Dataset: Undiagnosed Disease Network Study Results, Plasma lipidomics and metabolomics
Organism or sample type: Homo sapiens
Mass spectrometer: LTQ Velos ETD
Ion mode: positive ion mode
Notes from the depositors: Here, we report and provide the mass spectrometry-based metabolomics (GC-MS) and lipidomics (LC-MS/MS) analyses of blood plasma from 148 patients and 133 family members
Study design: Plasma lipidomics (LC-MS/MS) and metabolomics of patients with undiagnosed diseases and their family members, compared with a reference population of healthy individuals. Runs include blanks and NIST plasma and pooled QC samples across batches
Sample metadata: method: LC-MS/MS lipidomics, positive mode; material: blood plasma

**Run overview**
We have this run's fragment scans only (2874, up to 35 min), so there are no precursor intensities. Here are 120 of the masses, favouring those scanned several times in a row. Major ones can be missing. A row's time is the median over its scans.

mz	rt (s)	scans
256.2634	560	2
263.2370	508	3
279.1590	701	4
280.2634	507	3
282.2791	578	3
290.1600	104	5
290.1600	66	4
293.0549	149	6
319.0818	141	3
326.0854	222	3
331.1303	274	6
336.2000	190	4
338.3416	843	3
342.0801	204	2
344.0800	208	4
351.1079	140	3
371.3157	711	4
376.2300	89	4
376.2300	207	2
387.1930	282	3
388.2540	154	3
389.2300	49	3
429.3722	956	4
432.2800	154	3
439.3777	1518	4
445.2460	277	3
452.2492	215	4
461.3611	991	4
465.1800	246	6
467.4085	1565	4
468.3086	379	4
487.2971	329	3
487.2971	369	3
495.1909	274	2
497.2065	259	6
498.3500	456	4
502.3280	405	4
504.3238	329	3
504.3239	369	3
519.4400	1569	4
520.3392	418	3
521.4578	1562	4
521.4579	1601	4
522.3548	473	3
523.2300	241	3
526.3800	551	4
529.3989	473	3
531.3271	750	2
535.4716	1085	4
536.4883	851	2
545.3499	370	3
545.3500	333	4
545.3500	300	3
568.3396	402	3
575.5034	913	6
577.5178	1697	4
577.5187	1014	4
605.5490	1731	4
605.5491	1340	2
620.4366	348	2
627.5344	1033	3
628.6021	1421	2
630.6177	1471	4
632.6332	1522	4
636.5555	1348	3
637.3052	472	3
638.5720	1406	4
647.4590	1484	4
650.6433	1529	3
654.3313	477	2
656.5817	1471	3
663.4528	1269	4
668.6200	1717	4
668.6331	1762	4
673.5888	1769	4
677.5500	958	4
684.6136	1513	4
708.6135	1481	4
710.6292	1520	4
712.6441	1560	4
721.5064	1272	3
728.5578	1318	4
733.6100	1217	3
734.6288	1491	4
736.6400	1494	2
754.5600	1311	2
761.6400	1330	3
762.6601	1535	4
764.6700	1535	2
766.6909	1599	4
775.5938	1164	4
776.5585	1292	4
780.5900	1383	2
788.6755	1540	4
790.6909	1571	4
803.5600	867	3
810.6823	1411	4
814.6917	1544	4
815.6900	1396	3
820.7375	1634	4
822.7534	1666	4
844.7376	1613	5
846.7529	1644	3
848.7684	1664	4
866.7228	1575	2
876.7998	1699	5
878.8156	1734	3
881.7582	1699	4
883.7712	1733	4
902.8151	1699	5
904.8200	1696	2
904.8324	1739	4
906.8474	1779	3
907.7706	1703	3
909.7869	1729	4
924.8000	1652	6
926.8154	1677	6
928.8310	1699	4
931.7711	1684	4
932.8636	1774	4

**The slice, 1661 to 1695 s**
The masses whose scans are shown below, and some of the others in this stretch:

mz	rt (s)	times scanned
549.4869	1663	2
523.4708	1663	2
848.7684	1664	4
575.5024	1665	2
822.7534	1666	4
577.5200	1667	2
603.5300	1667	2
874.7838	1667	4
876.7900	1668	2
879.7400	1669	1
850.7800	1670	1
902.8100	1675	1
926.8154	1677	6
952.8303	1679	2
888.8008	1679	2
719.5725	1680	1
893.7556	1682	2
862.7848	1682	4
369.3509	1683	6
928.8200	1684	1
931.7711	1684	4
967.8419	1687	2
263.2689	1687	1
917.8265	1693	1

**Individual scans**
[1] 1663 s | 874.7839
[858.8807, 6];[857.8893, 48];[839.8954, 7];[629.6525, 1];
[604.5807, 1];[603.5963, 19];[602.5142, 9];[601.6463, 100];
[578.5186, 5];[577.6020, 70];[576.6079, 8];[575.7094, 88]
Ion formula probably C55H104NO6+. This scan alone may not settle the call.

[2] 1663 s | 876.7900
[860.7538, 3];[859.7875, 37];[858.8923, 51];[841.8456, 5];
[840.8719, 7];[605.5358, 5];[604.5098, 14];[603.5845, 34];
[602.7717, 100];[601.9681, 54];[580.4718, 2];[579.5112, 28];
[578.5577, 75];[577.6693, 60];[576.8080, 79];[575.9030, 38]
Ion formula probably C55H104NO6+. What was isolated is the M+2 isotope of that ion.

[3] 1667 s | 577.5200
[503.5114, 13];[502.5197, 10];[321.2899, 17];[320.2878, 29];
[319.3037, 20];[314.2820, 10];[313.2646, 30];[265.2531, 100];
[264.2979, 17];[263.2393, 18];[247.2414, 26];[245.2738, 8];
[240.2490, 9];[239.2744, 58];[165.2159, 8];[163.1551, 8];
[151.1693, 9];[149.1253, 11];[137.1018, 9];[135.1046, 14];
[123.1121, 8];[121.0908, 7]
Composition C37H69O4+; not identified further. This scan alone may not settle the call.

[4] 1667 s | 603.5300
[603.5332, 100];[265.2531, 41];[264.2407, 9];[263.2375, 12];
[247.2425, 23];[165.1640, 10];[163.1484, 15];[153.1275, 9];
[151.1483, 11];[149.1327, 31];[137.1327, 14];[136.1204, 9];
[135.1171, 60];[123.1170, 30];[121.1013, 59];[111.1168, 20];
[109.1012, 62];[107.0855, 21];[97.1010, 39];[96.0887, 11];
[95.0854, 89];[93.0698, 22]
Candidate ion formulas, none certain: C34H71N2O6+, score 0.69. If C34H71N2O6+: assigned product ions: 265.2531 C18H33O+, 263.2375 C18H31O+, 247.2425 C18H31+, 165.1640 C12H21+, 163.1484 C12H19+, 153.1275 C10H17O+, 151.1483 C11H19+, 149.1327 C11H17+, 137.1327 C10H17+, 135.1171 C10H15+, 123.1170 C9H15+, 121.1013 C9H13+, 111.1168 C8H15+, 109.1012 C8H13+, 107.0855 C8H11+, 97.1010 C7H13+, 95.0854 C7H11+, 93.0698 C7H9+. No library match.

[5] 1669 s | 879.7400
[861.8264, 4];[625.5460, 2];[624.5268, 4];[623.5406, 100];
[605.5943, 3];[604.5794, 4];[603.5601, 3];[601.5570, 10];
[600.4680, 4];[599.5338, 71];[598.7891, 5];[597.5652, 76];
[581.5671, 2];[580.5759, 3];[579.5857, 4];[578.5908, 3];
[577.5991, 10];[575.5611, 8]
Ion formula probably C55H100NaO6+. This scan alone may not settle the call.

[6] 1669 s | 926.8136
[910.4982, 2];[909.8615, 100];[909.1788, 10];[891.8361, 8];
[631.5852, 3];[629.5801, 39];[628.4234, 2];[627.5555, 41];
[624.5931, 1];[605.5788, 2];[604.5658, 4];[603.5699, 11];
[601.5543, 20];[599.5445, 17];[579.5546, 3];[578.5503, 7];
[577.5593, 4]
Ion formula probably C59H108NO6+. This scan alone may not settle the call.

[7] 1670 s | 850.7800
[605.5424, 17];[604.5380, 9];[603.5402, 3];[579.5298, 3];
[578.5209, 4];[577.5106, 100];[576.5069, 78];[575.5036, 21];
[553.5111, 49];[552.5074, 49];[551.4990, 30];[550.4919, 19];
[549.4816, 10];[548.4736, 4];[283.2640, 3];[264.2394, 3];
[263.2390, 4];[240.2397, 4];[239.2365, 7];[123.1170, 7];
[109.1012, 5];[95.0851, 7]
Ion formula probably C53H102NO6+. What was isolated is the M+2 isotope of that ion.

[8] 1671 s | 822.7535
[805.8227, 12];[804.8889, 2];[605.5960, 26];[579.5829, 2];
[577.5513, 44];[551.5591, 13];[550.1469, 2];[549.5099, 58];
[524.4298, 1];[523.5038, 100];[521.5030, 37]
Ion formula probably C51H100NO6+. This scan alone may not settle the call.

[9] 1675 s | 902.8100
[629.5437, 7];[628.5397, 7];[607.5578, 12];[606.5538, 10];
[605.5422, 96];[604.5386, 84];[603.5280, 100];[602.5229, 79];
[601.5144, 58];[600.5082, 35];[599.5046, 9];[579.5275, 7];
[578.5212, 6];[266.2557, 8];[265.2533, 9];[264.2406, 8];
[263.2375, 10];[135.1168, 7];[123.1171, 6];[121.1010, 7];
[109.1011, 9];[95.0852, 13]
Ion formula probably C57H106NO6+. What was isolated is the M+2 isotope of that ion.

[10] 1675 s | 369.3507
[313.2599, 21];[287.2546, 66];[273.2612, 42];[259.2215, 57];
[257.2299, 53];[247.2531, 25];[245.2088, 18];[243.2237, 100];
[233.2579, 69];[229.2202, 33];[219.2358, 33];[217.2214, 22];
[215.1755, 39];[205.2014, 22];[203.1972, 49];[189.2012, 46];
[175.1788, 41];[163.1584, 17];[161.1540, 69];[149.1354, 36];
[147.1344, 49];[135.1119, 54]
Composition C27H45+; not identified further. This scan alone may not settle the call. Some main peaks are unassigned, so the spectrum may be mixed.

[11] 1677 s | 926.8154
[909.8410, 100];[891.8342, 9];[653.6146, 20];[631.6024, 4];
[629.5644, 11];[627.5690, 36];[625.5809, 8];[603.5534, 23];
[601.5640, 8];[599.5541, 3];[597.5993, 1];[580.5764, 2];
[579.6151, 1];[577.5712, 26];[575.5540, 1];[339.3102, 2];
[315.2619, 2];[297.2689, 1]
Composition C59H108NO6+; not identified further. This scan alone may not settle the call.

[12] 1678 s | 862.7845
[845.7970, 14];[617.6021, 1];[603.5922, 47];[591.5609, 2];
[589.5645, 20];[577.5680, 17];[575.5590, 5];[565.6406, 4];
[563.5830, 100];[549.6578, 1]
Ion formula probably C54H104NO6+. This scan alone may not settle the call.

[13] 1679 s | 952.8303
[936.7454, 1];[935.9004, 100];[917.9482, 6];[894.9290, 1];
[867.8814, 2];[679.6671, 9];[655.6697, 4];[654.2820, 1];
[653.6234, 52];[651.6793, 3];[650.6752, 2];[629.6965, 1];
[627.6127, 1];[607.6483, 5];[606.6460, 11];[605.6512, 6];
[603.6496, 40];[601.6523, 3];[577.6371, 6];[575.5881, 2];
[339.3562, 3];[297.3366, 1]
Composition C61H110NO6+; not identified further. This scan alone may not settle the call.

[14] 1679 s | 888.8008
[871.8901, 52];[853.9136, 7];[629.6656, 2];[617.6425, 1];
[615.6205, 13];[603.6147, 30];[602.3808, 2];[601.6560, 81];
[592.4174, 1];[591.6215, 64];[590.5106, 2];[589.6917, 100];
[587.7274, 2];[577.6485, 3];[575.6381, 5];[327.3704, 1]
Ion formula probably C56H106NO6+.

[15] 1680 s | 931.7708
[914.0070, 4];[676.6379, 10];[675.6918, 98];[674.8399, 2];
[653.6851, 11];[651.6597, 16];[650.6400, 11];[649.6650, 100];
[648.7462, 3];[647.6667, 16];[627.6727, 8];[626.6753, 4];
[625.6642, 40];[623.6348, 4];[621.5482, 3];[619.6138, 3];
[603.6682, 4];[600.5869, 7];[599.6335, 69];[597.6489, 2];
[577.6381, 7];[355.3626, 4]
Composition C59H104NaO6+; not identified further. This scan alone may not settle the call.

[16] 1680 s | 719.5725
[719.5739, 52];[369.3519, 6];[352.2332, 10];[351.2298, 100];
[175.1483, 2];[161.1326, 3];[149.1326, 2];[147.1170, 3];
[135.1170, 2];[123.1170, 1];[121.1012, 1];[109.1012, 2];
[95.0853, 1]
Probably CE 22:6, C49H76O2, as [M+Na]+.
Assigned peaks: 719.5739 = C49H76NaO2+ precursor | 369.3519 = C27H45+ | 351.2298 = C22H32NaO2+

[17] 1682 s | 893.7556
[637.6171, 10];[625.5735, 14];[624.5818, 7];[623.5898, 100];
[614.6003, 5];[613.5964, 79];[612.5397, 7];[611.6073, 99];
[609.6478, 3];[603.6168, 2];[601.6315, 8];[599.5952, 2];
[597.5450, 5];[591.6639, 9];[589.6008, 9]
Composition C56H102NaO6+; not identified further. This scan alone may not settle the call.

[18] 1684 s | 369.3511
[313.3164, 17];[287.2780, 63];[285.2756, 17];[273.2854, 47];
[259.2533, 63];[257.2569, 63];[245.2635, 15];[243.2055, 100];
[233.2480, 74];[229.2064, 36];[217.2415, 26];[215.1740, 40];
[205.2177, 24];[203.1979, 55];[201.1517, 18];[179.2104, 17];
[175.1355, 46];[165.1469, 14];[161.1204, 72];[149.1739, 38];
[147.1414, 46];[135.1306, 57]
Ion formula probably C27H45+. This scan alone may not settle the call. Some main peaks are unassigned, so the spectrum may be mixed.

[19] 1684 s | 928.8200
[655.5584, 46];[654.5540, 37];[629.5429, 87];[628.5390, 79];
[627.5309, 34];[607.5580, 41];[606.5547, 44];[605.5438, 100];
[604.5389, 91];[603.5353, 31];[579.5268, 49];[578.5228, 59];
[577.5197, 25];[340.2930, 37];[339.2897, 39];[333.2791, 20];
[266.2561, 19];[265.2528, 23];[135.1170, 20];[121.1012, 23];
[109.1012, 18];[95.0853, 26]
Composition C59H108NO6+; not identified further. What was isolated is the M+2 isotope of that ion.

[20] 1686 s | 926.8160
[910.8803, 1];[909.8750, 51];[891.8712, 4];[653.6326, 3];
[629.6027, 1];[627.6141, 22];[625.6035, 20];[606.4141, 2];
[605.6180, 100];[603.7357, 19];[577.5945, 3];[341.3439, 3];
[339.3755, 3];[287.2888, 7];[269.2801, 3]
Composition C59H108NO6+; not identified further. This scan alone may not settle the call.

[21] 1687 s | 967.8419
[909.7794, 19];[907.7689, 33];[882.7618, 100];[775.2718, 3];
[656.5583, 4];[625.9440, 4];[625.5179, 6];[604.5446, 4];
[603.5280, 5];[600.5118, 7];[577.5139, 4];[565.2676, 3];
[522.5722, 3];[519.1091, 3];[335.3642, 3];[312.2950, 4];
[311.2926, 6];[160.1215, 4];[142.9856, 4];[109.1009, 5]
Ion formula probably C61H111N2O6+. Another ion of the same compound would help confirm this.

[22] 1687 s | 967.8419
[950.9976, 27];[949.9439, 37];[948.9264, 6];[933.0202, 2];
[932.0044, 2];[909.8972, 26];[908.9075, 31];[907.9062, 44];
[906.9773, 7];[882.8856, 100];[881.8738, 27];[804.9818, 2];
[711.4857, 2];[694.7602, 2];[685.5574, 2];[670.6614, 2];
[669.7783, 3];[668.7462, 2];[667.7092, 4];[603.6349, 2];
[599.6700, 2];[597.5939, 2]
Ion formula probably C61H111N2O6+. Another ion of the same compound would help confirm this. Some main peaks are unassigned, so the spectrum may be mixed.

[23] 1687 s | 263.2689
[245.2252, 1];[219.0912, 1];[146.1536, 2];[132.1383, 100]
Ion formula probably C14H35N2O2+.
Assigned peaks: 132.1383 = C7H18NO+

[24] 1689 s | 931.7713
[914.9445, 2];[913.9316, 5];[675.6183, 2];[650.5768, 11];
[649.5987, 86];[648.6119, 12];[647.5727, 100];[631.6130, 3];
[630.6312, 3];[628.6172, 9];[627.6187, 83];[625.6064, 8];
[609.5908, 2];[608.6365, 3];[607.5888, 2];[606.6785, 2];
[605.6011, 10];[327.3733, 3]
Composition C59H104NaO6+; not identified further. This scan alone may not settle the call.

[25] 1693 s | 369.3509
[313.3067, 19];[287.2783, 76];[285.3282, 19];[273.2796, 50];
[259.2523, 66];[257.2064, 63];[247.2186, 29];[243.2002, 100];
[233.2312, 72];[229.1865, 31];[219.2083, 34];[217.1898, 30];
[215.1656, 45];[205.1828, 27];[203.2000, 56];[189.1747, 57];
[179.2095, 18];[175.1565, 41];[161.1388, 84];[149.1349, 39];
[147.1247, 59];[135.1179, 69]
Ion formula probably C27H45+. This scan alone may not settle the call. Some main peaks are unassigned, so the spectrum may be mixed.

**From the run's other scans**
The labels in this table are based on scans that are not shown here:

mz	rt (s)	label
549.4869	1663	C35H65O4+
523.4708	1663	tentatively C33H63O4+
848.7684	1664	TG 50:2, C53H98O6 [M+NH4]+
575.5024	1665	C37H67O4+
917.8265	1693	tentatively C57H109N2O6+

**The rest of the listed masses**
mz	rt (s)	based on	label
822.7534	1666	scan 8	tentatively C51H100NO6+
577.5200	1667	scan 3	probably C37H69O4+
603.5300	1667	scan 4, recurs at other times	unlabelled (perhaps background, or a peak's tail)
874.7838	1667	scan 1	tentatively C55H104NO6+
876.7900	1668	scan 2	perhaps an isotope peak of C55H104NO6+
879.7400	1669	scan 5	tentatively C55H100NaO6+
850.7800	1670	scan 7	perhaps an isotope peak of C53H102NO6+
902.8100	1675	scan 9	perhaps an isotope peak of C57H106NO6+
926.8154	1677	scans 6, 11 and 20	tentatively C59H108NO6+
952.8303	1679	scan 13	probably C61H110NO6+
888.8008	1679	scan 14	tentatively C56H106NO6+
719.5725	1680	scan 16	likely CE 22:6, C49H76O2 [M+Na]+
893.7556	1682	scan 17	probably C56H102NaO6+
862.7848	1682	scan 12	tentatively C54H104NO6+
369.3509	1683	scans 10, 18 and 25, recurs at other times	probably C27H45+ (the spectrum may be mixed) (perhaps background, or a peak's tail)
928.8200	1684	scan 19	perhaps an isotope peak of C59H108NO6+
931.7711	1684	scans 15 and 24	probably C59H104NaO6+
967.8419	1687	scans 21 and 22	tentatively C61H111N2O6+
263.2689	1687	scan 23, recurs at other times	tentatively C14H35N2O2+ (perhaps background, or a peak's tail)